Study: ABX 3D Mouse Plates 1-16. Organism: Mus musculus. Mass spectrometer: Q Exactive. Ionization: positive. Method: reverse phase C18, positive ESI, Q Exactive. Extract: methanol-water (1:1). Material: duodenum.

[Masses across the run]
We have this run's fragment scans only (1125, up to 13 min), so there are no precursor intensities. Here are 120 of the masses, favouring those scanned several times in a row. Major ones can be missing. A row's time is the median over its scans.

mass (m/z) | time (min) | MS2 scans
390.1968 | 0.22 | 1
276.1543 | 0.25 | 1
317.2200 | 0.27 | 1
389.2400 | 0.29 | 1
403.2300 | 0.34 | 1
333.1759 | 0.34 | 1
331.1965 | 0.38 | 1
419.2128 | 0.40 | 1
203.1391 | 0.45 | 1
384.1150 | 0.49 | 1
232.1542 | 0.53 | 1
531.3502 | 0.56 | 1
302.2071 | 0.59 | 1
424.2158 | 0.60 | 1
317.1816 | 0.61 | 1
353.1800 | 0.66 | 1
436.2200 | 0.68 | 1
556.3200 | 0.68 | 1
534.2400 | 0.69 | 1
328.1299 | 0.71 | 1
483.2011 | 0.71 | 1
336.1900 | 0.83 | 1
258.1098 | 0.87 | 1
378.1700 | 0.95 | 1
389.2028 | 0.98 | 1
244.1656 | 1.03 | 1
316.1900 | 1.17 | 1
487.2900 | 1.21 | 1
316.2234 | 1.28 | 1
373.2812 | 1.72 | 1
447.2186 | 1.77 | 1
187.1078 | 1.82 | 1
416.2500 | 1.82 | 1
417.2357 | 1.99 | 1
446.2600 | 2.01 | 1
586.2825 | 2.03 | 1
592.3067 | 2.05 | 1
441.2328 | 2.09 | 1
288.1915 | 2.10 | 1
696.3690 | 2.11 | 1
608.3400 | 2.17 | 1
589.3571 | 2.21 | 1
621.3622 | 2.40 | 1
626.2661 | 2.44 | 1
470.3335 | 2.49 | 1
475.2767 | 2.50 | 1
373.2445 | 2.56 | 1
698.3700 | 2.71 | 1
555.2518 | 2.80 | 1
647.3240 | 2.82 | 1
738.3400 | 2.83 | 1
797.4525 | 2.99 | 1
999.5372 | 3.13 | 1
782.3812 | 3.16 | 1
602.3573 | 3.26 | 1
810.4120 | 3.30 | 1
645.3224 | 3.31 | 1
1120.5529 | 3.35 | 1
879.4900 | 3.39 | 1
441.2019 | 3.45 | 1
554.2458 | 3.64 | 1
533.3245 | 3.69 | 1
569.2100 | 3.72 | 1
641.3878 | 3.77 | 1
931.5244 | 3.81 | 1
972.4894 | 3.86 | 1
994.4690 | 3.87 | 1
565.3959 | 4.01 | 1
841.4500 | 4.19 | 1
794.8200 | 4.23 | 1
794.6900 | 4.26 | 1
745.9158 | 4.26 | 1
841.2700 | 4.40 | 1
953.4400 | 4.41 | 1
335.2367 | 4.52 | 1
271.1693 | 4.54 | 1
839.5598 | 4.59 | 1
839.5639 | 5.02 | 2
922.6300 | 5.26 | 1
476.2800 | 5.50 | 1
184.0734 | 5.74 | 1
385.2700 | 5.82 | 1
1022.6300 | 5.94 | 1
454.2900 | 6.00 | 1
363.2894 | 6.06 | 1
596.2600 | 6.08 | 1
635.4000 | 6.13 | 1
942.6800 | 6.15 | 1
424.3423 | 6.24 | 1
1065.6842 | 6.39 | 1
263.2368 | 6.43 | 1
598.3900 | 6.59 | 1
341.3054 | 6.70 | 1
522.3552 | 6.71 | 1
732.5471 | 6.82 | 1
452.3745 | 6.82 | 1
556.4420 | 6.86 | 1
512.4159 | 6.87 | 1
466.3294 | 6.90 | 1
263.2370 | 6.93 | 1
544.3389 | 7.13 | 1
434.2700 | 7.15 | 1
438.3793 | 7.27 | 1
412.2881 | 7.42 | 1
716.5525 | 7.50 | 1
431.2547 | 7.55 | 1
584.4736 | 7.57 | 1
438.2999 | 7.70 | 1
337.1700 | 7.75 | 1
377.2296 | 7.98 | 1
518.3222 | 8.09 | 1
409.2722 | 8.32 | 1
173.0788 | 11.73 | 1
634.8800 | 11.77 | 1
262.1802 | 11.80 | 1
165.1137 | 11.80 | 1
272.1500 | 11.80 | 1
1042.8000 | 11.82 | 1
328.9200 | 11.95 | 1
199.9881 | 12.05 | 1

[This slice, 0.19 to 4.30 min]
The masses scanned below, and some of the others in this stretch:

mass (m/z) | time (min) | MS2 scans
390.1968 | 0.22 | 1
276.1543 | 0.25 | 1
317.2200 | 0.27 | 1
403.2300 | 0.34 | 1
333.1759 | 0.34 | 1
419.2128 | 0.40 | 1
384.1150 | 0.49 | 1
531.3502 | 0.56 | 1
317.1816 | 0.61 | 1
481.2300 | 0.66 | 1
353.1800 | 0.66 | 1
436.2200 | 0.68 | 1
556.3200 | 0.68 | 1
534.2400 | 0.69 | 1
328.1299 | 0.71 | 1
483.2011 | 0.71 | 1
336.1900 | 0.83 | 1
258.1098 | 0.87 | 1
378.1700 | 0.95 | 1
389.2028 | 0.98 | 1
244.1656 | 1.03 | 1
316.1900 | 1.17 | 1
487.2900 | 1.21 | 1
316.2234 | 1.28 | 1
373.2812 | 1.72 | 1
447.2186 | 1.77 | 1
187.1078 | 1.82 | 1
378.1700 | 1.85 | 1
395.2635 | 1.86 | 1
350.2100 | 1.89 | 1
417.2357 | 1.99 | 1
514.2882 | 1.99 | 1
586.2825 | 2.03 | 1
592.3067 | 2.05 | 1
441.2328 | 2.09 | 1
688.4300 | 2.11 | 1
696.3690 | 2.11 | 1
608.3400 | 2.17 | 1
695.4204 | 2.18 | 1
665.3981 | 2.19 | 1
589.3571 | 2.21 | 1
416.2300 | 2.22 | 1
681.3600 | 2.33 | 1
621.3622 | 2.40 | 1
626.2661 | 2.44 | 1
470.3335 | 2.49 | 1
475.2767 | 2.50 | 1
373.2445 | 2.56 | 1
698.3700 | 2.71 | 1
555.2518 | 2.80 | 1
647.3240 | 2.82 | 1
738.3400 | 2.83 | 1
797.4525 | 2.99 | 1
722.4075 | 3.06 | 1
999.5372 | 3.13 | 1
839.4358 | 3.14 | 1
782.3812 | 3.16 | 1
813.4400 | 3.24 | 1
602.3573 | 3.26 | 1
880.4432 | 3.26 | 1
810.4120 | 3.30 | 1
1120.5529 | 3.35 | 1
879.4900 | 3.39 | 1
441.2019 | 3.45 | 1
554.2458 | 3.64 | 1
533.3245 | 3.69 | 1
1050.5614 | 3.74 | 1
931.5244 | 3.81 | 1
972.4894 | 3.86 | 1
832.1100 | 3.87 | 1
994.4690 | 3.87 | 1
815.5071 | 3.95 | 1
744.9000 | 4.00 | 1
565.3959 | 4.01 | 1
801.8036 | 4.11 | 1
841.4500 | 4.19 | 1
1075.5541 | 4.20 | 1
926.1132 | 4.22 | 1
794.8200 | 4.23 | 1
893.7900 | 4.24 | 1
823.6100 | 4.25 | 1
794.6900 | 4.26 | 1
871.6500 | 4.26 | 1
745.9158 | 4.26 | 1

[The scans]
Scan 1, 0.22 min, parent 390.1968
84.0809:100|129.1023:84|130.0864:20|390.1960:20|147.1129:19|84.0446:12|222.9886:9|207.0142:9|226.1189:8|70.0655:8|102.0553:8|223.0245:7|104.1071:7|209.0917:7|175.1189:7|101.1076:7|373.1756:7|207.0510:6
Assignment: Tentatively Lys-Asn-Glu, NCCCCC(N)C(=O)NC(CC(N)=O)C(=O)NC(CCC(=O)O)C(=O)O or a related isomer (C15H27N5O7, [M+H]+). Estimated probability 0.51.
Assigned peaks:
  70.0655: C4H8N+
  84.0446: C4H6NO+
  84.0809: C5H10N+
  101.1076: C5H13N2+
  102.0553: C4H8NO2+
  104.1071: C5H14NO+
  130.0864: C6H12NO2+
  147.1129: C6H15N2O2+
  175.1189: C6H15N4O2+
  209.0917: C10H13N2O3+
  226.1189: C10H16N3O3+
  390.1960: C15H28N5O7+ (precursor)

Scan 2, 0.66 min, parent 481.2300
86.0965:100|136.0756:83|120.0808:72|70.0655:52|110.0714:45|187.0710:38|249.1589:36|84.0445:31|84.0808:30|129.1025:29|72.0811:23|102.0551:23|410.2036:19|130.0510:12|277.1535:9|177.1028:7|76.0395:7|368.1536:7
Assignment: Likely formula C22H32N4O8 ([M+H]+, ion C22H33N4O8+). Estimated probability 0.89. Likely class: Polypeptides.
Assigned peaks:
  70.0655: C4H8N+
  72.0811: C4H10N+
  76.0395: C2H6NO2+
  84.0445: C4H6NO+
  84.0808: C5H10N+
  86.0965: C5H12N+
  102.0551: C4H8NO2+
  110.0714: C5H8N3+
  120.0808: C8H10N+
  136.0756: C8H10NO+
  177.1028: C10H13N2O+
  187.0710: C7H11N2O4+
  410.2036: C20H30N2O7+•

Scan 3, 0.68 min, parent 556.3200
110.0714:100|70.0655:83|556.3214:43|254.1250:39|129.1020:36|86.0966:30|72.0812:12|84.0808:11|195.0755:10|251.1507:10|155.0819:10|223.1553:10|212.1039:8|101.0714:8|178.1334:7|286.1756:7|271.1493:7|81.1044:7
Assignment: By mass alone: 155.0819 C7H11N2O2+, 110.0714 C5H8N3+, 101.0714 C4H9N2O+, 86.0966 C5H12N+, 84.0808 C5H10N+, 72.0812 C4H10N+, 70.0655 C4H8N+. Often a marker: 110.0714 (histidine immonium), 86.0966 (leucine or isoleucine immonium), 70.0655 (proline immonium); isomers are possible.

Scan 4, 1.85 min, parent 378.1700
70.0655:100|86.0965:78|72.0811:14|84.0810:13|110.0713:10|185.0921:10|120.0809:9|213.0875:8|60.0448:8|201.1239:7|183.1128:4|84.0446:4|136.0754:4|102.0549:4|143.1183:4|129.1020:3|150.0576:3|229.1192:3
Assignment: Likely formula C15H27N3O6S ([M+H]+, ion C15H28N3O6S+). This scan alone may not settle the call. Estimated probability 0.86.
Assigned peaks:
  60.0448: C2H6NO+
  70.0655: C4H8N+
  72.0811: C4H10N+
  84.0446: C4H6NO+
  84.0810: C5H10N+
  86.0965: C5H12N+
  110.0713: C5H8N3+
  120.0809: C8H10N+
  183.1128: C9H15N2O2+
  185.0921: C8H13N2O3+
  201.1239: C9H17N2O3+
  213.0875: C9H13N2O4+
Candidates for C15H27N3O6S [M+H]+, with the chance of each:
  6% Ile-Asp-Met, CCC(C)C(N)C(=O)NC(CC(=O)O)C(=O)NC(CCSC)C(=O)O
  4% Leu-Asp-Met, CSCCC(NC(=O)C(CC(=O)O)NC(=O)C(N)CC(C)C)C(=O)O
  90% none of these

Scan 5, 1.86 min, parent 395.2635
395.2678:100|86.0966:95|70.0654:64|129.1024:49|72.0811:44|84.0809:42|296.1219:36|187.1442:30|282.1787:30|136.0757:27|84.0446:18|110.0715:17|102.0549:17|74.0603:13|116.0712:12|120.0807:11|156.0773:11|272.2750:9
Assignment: By mass alone: 136.0757 C8H10NO+, 120.0807 C8H10N+, 116.0712 C5H10NO2+, 110.0715 C5H8N3+, 102.0549 C4H8NO2+, 86.0966 C5H12N+, 84.0809 C5H10N+, 84.0446 C4H6NO+, 74.0603 C3H8NO+, 72.0811 C4H10N+, 70.0654 C4H8N+. Often a marker: 136.0757 (tyrosine immonium), 110.0715 (histidine immonium), 86.0966 (leucine or isoleucine immonium); isomers are possible.

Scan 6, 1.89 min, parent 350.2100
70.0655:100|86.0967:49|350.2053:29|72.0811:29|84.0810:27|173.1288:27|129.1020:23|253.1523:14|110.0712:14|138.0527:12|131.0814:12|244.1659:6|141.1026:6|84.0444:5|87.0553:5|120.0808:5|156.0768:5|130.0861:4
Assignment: By mass alone: 173.1288 C8H17N2O2+, 141.1026 C7H13N2O+, 131.0814 C5H11N2O2+, 110.0712 C5H8N3+, 87.0553 C3H7N2O+, 86.0967 C5H12N+, 84.0810 C5H10N+, 84.0444 C4H6NO+, 72.0811 C4H10N+, 70.0655 C4H8N+. Often a marker: 86.0967 (leucine or isoleucine immonium), 84.0810 (lysine or pipecolate immonium), 70.0655 (proline immonium); isomers are possible. Candidate ion formulas, none certain: C15H32N3O4S+ 0.09.

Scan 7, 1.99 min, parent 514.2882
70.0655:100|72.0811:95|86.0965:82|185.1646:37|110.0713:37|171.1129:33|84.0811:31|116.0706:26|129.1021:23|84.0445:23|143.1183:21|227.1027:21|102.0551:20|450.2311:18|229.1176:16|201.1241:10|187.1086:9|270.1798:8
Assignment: By mass alone: 171.1129 C8H15N2O2+, 143.1183 C7H15N2O+, 116.0706 C5H10NO2+, 110.0713 C5H8N3+, 102.0551 C4H8NO2+, 86.0965 C5H12N+, 84.0811 C5H10N+, 84.0445 C4H6NO+, 72.0811 C4H10N+, 70.0655 C4H8N+. Often a marker: 110.0713 (histidine immonium), 86.0965 (leucine or isoleucine immonium), 84.0811 (lysine or pipecolate immonium); isomers are possible.

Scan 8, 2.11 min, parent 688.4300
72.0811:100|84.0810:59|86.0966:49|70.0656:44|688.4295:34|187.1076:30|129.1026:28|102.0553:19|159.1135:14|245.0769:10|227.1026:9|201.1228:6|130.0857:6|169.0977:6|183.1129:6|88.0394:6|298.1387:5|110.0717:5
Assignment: By mass alone: 169.0977 C8H13N2O2+, 159.1135 C7H15N2O2+, 102.0553 C4H8NO2+, 88.0394 C3H6NO2+, 86.0966 C5H12N+, 84.0810 C5H10N+, 72.0811 C4H10N+, 70.0656 C4H8N+. Often a marker: 86.0966 (leucine or isoleucine immonium), 84.0810 (lysine or pipecolate immonium), 70.0656 (proline immonium); isomers are possible.

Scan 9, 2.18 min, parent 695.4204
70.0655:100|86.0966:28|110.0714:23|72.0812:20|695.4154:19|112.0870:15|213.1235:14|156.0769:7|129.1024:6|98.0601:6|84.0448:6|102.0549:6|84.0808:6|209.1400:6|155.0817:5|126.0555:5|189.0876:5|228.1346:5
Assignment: By mass alone: 156.0769 C6H10N3O2+, 155.0817 C7H11N2O2+, 126.0555 C6H8NO2+, 112.0870 C5H10N3+, 110.0714 C5H8N3+, 102.0549 C4H8NO2+, 98.0601 C5H8NO+, 86.0966 C5H12N+, 84.0808 C5H10N+, 84.0448 C4H6NO+, 72.0812 C4H10N+, 70.0655 C4H8N+. Often a marker: 110.0714 (histidine immonium), 86.0966 (leucine or isoleucine immonium), 70.0655 (proline immonium); isomers are possible.

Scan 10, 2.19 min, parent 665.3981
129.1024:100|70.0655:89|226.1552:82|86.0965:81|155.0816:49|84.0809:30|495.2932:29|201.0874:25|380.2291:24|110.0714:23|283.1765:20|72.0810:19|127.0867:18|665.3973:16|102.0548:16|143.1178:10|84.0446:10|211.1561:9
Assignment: Ion formula probably C31H53N8O8+. Estimated probability 0.65.
Assigned peaks:
  70.0655: C4H8N+
  72.0810: C4H10N+
  84.0446: C4H6NO+
  84.0809: C5H10N+
  86.0965: C5H12N+
  102.0548: C4H8NO2+
  110.0714: C5H8N3+
  127.0867: C6H11N2O+
  143.1178: C7H15N2O+
  155.0816: C7H11N2O2+
  201.0874: C8H13N2O4+
  211.1561: C10H19N4O+
  226.1552: C11H20N3O2+
  495.2932: C23H39N6O6+
  665.3973: C31H53N8O8+ (precursor)

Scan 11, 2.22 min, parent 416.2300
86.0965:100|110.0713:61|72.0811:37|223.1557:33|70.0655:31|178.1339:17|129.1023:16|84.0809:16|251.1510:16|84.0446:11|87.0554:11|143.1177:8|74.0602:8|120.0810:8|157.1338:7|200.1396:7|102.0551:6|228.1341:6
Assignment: Tentatively CC(C)CC(NC(=O)C(N)Cc1cnc[nH]1)C(=O)NC(Cc1ccccc1)C(=O)O or a related isomer (C21H29N5O4, [M+H]+). Estimated probability 0.52. Likely class: Polypeptides.
Assigned peaks:
  70.0655: C4H8N+
  72.0811: C4H10N+
  74.0602: C3H8NO+
  84.0446: C4H6NO+
  84.0809: C5H10N+
  86.0965: C5H12N+
  87.0554: C3H7N2O+
  102.0551: C4H8NO2+
  110.0713: C5H8N3+
  120.0810: C8H10N+
  143.1177: C7H15N2O+
  157.1338: C8H17N2O+
  178.1339: C10H16N3+
  200.1396: C9H18N3O2+
  223.1557: C11H19N4O+
  228.1341: C10H18N3O3+
  251.1510: C12H19N4O2+
Candidates for C21H29N5O4 [M+H]+, with the chance of each:
  4% CC(C)CC(N)C(=O)NC(Cc1cnc[nH]1)C(=O)NC(Cc1ccccc1)C(=O)O
  4% CC(C)CC(NC(=O)C(N)Cc1cnc[nH]1)C(=O)NC(Cc1ccccc1)C(=O)O
  3% CCC(C)C(NC(=O)C(N)Cc1cnc[nH]1)C(=O)NC(Cc1ccccc1)C(=O)O
  89% none of these

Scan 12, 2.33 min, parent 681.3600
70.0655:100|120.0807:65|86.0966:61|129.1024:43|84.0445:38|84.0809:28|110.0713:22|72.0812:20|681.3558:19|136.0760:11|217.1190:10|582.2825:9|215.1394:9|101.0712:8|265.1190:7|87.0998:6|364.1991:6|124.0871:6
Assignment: Ion formula probably C30H49N8O10+. Another ion of the same compound would help confirm this. Estimated probability 0.55.
Assigned peaks:
  70.0655: C4H8N+
  72.0812: C4H10N+
  84.0445: C4H6NO+
  84.0809: C5H10N+
  86.0966: C5H12N+
  101.0712: C4H9N2O+
  110.0713: C5H8N3+
  120.0807: C8H10N+
  124.0871: C6H10N3+
  136.0760: C8H10NO+
  215.1394: C10H19N2O3+
  364.1991: C17H26N5O4+
  681.3558: C30H49N8O10+ (precursor)

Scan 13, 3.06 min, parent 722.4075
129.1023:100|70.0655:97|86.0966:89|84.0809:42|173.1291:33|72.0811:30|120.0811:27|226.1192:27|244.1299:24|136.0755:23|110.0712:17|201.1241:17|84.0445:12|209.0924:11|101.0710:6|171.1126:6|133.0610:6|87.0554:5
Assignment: Ion formula probably C34H56N7O10+. Another ion of the same compound would help confirm this. Estimated probability 0.66.
Assigned peaks:
  70.0655: C4H8N+
  72.0811: C4H10N+
  84.0445: C4H6NO+
  84.0809: C5H10N+
  86.0966: C5H12N+
  87.0554: C3H7N2O+
  101.0710: C4H9N2O+
  110.0712: C5H8N3+
  120.0811: C8H10N+
  133.0610: C4H9N2O3+
  136.0755: C8H10NO+
  171.1126: C8H15N2O2+
  173.1291: C8H17N2O2+
  201.1241: C9H17N2O3+
  209.0924: C10H13N2O3+
  226.1192: C10H16N3O3+

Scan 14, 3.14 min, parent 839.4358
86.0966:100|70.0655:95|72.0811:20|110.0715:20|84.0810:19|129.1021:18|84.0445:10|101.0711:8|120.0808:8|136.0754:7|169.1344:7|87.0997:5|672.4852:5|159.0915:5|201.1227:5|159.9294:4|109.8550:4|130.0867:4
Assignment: By mass alone: 169.1344 C9H17N2O+, 120.0808 C8H10N+, 110.0715 C5H8N3+, 101.0711 C4H9N2O+, 86.0966 C5H12N+, 84.0810 C5H10N+, 84.0445 C4H6NO+, 72.0811 C4H10N+, 70.0655 C4H8N+. Often a marker: 110.0715 (histidine immonium), 86.0966 (leucine or isoleucine immonium), 84.0810 (lysine or pipecolate immonium); isomers are possible.

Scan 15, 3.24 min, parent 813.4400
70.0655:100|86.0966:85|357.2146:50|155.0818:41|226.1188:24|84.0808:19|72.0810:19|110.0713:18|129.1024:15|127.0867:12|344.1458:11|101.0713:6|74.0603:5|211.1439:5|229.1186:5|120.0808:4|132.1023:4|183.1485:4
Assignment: Ion formula probably C36H61N8O13+. Estimated probability 0.59.
Assigned peaks:
  70.0655: C4H8N+
  72.0810: C4H10N+
  74.0603: C3H8NO+
  84.0808: C5H10N+
  86.0966: C5H12N+
  101.0713: C4H9N2O+
  110.0713: C5H8N3+
  120.0808: C8H10N+
  127.0867: C6H11N2O+
  132.1023: C6H14NO2+
  155.0818: C7H11N2O2+
  183.1485: C10H19N2O+
  211.1439: C11H19N2O2+
  226.1188: C10H16N3O3+
  229.1186: C10H17N2O4+

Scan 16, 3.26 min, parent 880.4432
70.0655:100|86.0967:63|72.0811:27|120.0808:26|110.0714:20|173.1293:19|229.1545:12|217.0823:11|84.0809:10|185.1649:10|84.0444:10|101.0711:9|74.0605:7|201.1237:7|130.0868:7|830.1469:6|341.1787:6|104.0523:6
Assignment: By mass alone: 130.0868 C6H12NO2+, 120.0808 C8H10N+, 110.0714 C5H8N3+, 101.0711 C4H9N2O+, 86.0967 C5H12N+, 84.0809 C5H10N+, 84.0444 C4H6NO+, 74.0605 C3H8NO+, 72.0811 C4H10N+, 70.0655 C4H8N+. Often a marker: 120.0808 (phenylalanine immonium), 110.0714 (histidine immonium), 86.0967 (leucine or isoleucine immonium); isomers are possible.

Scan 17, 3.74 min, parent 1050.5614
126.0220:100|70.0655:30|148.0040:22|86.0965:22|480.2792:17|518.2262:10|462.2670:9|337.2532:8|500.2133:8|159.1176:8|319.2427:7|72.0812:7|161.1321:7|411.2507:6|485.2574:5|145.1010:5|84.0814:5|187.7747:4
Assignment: By mass alone: 161.1321 C12H17+, 159.1176 C12H15+, 86.0965 C5H12N+, 72.0812 C4H10N+, 70.0655 C4H8N+. Often a marker: 86.0965 (leucine or isoleucine immonium), 70.0655 (proline immonium); isomers are possible.

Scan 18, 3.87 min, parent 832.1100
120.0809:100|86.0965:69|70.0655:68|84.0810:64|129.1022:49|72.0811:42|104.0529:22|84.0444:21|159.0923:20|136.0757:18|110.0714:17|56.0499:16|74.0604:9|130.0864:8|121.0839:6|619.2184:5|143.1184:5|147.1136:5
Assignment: By mass alone: 159.0923 C10H11N2+, 143.1184 C7H15N2O+, 136.0757 C8H10NO+, 130.0864 C6H12NO2+, 120.0809 C8H10N+, 110.0714 C5H8N3+, 86.0965 C5H12N+, 84.0810 C5H10N+, 84.0444 C4H6NO+, 74.0604 C3H8NO+, 72.0811 C4H10N+, 70.0655 C4H8N+, 56.0499 C3H6N+. Often a marker: 159.0923 (tryptophan immonium), 136.0757 (tyrosine immonium), 120.0809 (phenylalanine immonium); isomers are possible.

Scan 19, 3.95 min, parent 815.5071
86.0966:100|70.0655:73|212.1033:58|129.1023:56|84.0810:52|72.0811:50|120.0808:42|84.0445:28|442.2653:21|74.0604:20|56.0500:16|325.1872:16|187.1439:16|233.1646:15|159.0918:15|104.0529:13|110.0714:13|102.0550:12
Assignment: By mass alone: 159.0918 C10H11N2+, 120.0808 C8H10N+, 110.0714 C5H8N3+, 102.0550 C4H8NO2+, 86.0966 C5H12N+, 84.0810 C5H10N+, 84.0445 C4H6NO+, 74.0604 C3H8NO+, 72.0811 C4H10N+, 70.0655 C4H8N+, 56.0500 C3H6N+. Often a marker: 120.0808 (phenylalanine immonium), 86.0966 (leucine or isoleucine immonium), 84.0810 (lysine or pipecolate immonium); isomers are possible.

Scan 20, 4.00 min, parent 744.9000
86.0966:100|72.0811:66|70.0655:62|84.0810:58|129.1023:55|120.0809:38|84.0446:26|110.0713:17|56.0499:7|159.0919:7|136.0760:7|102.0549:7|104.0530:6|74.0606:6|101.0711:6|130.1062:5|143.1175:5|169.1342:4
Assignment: By mass alone: 159.0919 C10H11N2+, 136.0760 C8H10NO+, 120.0809 C8H10N+, 110.0713 C5H8N3+, 102.0549 C4H8NO2+, 101.0711 C4H9N2O+, 86.0966 C5H12N+, 84.0810 C5H10N+, 84.0446 C4H6NO+, 74.0606 C3H8NO+, 72.0811 C4H10N+, 70.0655 C4H8N+, 56.0499 C3H6N+. Often a marker: 120.0809 (phenylalanine immonium), 110.0713 (histidine immonium), 86.0966 (leucine or isoleucine immonium); isomers are possible.

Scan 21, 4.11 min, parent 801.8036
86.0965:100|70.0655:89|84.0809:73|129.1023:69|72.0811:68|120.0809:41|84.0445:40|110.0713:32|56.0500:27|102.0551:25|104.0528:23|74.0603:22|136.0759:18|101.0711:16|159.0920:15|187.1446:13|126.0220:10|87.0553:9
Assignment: By mass alone: 159.0920 C10H11N2+, 136.0759 C8H10NO+, 120.0809 C8H10N+, 110.0713 C5H8N3+, 102.0551 C4H8NO2+, 101.0711 C4H9N2O+, 87.0553 C3H7N2O+, 86.0965 C5H12N+, 84.0809 C5H10N+, 84.0445 C4H6NO+, 74.0603 C3H8NO+, 72.0811 C4H10N+, 70.0655 C4H8N+, 56.0500 C3H6N+. Often a marker: 159.0920 (tryptophan immonium), 136.0759 (tyrosine immonium), 120.0809 (phenylalanine immonium); isomers are possible.

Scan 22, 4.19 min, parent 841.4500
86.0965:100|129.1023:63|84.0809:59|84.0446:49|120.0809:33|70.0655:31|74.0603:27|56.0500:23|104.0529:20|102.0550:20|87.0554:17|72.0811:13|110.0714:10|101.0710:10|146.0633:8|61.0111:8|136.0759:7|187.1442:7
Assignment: By mass alone: 136.0759 C8H10NO+, 120.0809 C8H10N+, 110.0714 C5H8N3+, 102.0550 C4H8NO2+, 101.0710 C4H9N2O+, 87.0554 C3H7N2O+, 86.0965 C5H12N+, 84.0809 C5H10N+, 84.0446 C4H6NO+, 74.0603 C3H8NO+, 72.0811 C4H10N+, 70.0655 C4H8N+, 56.0500 C3H6N+. Often a marker: 120.0809 (phenylalanine immonium), 86.0965 (leucine or isoleucine immonium), 84.0809 (lysine or pipecolate immonium); isomers are possible.

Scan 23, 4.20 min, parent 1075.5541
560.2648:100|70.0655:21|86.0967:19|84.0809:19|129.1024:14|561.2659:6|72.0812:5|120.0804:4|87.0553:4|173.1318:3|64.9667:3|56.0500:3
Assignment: By mass alone: 86.0967 C5H12N+, 84.0809 C5H10N+, 72.0812 C4H10N+, 70.0655 C4H8N+. Often a marker: 86.0967 (leucine or isoleucine immonium), 84.0809 (lysine or pipecolate immonium), 70.0655 (proline immonium); isomers are possible.

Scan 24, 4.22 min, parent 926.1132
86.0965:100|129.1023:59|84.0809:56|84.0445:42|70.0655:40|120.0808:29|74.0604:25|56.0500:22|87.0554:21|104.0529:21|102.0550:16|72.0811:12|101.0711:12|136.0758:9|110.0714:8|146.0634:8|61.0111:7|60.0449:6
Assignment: By mass alone: 136.0758 C8H10NO+, 120.0808 C8H10N+, 110.0714 C5H8N3+, 102.0550 C4H8NO2+, 101.0711 C4H9N2O+, 87.0554 C3H7N2O+, 86.0965 C5H12N+, 84.0809 C5H10N+, 84.0445 C4H6NO+, 74.0604 C3H8NO+, 72.0811 C4H10N+, 70.0655 C4H8N+, 60.0449 C2H6NO+, 56.0500 C3H6N+. Often a marker: 120.0808 (phenylalanine immonium), 86.0965 (leucine or isoleucine immonium), 84.0809 (lysine or pipecolate immonium); isomers are possible.

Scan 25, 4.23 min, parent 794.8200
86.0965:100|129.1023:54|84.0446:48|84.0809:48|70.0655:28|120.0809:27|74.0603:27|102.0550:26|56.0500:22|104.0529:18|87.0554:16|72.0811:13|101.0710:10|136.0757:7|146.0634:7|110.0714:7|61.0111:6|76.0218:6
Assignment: By mass alone: 136.0757 C8H10NO+, 120.0809 C8H10N+, 110.0714 C5H8N3+, 102.0550 C4H8NO2+, 101.0710 C4H9N2O+, 87.0554 C3H7N2O+, 86.0965 C5H12N+, 84.0809 C5H10N+, 84.0446 C4H6NO+, 74.0603 C3H8NO+, 72.0811 C4H10N+, 70.0655 C4H8N+, 56.0500 C3H6N+. Often a marker: 120.0809 (phenylalanine immonium), 86.0965 (leucine or isoleucine immonium), 84.0809 (lysine or pipecolate immonium); isomers are possible.

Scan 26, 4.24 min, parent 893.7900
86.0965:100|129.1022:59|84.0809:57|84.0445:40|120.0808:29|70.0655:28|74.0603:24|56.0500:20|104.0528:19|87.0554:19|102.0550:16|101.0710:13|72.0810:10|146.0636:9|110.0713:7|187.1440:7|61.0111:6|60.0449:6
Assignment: By mass alone: 120.0808 C8H10N+, 110.0713 C5H8N3+, 102.0550 C4H8NO2+, 101.0710 C4H9N2O+, 87.0554 C3H7N2O+, 86.0965 C5H12N+, 84.0809 C5H10N+, 84.0445 C4H6NO+, 74.0603 C3H8NO+, 72.0810 C4H10N+, 70.0655 C4H8N+, 60.0449 C2H6NO+, 56.0500 C3H6N+. Often a marker: 120.0808 (phenylalanine immonium), 86.0965 (leucine or isoleucine immonium), 84.0809 (lysine or pipecolate immonium); isomers are possible.

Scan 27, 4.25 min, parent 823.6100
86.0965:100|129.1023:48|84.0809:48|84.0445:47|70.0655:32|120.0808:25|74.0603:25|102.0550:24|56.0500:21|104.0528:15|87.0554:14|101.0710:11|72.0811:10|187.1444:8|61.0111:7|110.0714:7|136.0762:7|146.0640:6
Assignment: By mass alone: 136.0762 C8H10NO+, 120.0808 C8H10N+, 110.0714 C5H8N3+, 102.0550 C4H8NO2+, 101.0710 C4H9N2O+, 87.0554 C3H7N2O+, 86.0965 C5H12N+, 84.0809 C5H10N+, 84.0445 C4H6NO+, 74.0603 C3H8NO+, 72.0811 C4H10N+, 70.0655 C4H8N+, 56.0500 C3H6N+. Often a marker: 120.0808 (phenylalanine immonium), 86.0965 (leucine or isoleucine immonium), 84.0809 (lysine or pipecolate immonium); isomers are possible.

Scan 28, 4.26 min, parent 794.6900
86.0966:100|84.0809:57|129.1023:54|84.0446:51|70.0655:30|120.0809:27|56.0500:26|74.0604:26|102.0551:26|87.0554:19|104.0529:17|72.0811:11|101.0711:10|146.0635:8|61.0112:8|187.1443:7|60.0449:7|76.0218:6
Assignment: By mass alone: 120.0809 C8H10N+, 102.0551 C4H8NO2+, 101.0711 C4H9N2O+, 87.0554 C3H7N2O+, 86.0966 C5H12N+, 84.0809 C5H10N+, 84.0446 C4H6NO+, 74.0604 C3H8NO+, 72.0811 C4H10N+, 70.0655 C4H8N+, 60.0449 C2H6NO+, 56.0500 C3H6N+. Often a marker: 120.0809 (phenylalanine immonium), 86.0966 (leucine or isoleucine immonium), 84.0809 (lysine or pipecolate immonium); isomers are possible.

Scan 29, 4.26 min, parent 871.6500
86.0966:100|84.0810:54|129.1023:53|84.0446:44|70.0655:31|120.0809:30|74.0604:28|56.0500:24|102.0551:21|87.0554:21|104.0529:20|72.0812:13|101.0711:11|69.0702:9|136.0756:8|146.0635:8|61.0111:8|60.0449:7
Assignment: By mass alone: 136.0756 C8H10NO+, 120.0809 C8H10N+, 102.0551 C4H8NO2+, 101.0711 C4H9N2O+, 87.0554 C3H7N2O+, 86.0966 C5H12N+, 84.0810 C5H10N+, 84.0446 C4H6NO+, 74.0604 C3H8NO+, 72.0812 C4H10N+, 70.0655 C4H8N+, 69.0702 C5H9+, 60.0449 C2H6NO+, 56.0500 C3H6N+. Often a marker: 120.0809 (phenylalanine immonium), 86.0966 (leucine or isoleucine immonium), 84.0810 (lysine or pipecolate immonium); isomers are possible.

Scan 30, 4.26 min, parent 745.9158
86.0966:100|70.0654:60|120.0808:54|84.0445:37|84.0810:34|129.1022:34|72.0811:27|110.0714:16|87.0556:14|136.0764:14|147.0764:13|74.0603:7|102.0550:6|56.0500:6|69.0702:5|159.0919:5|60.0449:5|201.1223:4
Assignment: By mass alone: 147.0764 C5H11N2O3+, 136.0764 C8H10NO+, 120.0808 C8H10N+, 110.0714 C5H8N3+, 102.0550 C4H8NO2+, 87.0556 C3H7N2O+, 86.0966 C5H12N+, 84.0810 C5H10N+, 84.0445 C4H6NO+, 74.0603 C3H8NO+, 72.0811 C4H10N+, 70.0654 C4H8N+, 69.0702 C5H9+, 56.0500 C3H6N+. Often a marker: 120.0808 (phenylalanine immonium), 110.0714 (histidine immonium), 86.0966 (leucine or isoleucine immonium); isomers are possible.

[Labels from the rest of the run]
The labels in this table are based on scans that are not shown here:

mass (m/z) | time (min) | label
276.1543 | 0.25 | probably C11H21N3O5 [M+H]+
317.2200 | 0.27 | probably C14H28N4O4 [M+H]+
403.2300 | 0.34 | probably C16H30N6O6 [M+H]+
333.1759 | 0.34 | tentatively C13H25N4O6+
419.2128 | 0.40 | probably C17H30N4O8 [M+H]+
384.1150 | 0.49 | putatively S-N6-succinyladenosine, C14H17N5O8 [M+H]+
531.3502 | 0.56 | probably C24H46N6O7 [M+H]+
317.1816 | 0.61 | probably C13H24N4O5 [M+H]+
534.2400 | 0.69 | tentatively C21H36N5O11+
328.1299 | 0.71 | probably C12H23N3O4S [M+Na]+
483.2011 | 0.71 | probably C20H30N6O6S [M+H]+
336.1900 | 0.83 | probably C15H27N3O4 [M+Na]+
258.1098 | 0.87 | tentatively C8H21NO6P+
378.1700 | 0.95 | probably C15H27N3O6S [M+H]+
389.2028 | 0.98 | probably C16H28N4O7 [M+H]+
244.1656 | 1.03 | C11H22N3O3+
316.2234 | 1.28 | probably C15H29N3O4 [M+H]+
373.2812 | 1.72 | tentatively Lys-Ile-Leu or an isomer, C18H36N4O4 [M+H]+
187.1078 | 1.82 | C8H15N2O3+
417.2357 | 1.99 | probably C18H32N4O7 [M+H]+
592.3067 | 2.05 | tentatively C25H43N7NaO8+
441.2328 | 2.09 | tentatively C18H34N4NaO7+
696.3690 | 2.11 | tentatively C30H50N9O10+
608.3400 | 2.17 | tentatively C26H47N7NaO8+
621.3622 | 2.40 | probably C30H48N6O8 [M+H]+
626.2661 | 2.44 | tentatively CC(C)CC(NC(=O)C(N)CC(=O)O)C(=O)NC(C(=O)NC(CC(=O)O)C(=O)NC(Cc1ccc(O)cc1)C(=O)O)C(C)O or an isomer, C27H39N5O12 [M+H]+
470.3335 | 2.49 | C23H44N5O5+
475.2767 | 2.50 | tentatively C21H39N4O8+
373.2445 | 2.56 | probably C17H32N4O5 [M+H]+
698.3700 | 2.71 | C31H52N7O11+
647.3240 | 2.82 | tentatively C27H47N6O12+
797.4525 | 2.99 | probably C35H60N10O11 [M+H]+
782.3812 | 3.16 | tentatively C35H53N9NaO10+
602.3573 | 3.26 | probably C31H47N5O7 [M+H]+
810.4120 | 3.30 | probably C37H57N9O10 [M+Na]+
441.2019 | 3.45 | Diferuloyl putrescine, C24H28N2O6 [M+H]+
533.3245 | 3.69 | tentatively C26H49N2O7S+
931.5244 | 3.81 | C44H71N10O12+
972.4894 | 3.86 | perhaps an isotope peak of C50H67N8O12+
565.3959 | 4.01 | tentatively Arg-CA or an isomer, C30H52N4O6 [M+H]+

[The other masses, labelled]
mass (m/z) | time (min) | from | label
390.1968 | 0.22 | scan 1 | tentatively Lys-Asn-Glu or an isomer, C15H27N5O7 [M+H]+
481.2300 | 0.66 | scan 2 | probably C22H32N4O8 [M+H]+
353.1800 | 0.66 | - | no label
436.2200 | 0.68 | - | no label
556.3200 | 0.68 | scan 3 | no label
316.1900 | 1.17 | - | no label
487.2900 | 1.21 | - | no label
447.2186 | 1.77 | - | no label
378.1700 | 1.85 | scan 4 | probably C15H27N3O6S [M+H]+
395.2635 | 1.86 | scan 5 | no label
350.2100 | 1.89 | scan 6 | no label
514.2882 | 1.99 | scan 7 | no label
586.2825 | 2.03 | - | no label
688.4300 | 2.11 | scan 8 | no label
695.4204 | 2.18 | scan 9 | no label
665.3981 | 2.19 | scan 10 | tentatively C31H53N8O8+
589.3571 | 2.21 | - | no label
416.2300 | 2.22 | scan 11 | tentatively CC(C)CC(NC(=O)C(N)Cc1cnc[nH]1)C(=O)NC(Cc1ccccc1)C(=O)O or an isomer, C21H29N5O4 [M+H]+
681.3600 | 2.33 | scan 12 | tentatively C30H49N8O10+
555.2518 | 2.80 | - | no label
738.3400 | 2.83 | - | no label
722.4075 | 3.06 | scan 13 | tentatively C34H56N7O10+
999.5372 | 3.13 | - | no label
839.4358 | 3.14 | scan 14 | no label
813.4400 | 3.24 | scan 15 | tentatively C36H61N8O13+
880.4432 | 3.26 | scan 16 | no label
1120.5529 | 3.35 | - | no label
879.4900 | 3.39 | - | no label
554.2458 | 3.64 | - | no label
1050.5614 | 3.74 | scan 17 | no label
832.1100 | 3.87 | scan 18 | no label
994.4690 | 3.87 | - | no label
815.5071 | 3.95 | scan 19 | no label
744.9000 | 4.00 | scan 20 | no label
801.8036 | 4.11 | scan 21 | no label
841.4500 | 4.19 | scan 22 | no label
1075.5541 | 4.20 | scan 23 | no label
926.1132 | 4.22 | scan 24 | no label
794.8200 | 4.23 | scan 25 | no label
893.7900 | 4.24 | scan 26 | no label
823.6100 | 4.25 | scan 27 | no label
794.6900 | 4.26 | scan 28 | no label
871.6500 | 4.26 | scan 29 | no label
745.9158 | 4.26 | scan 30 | no label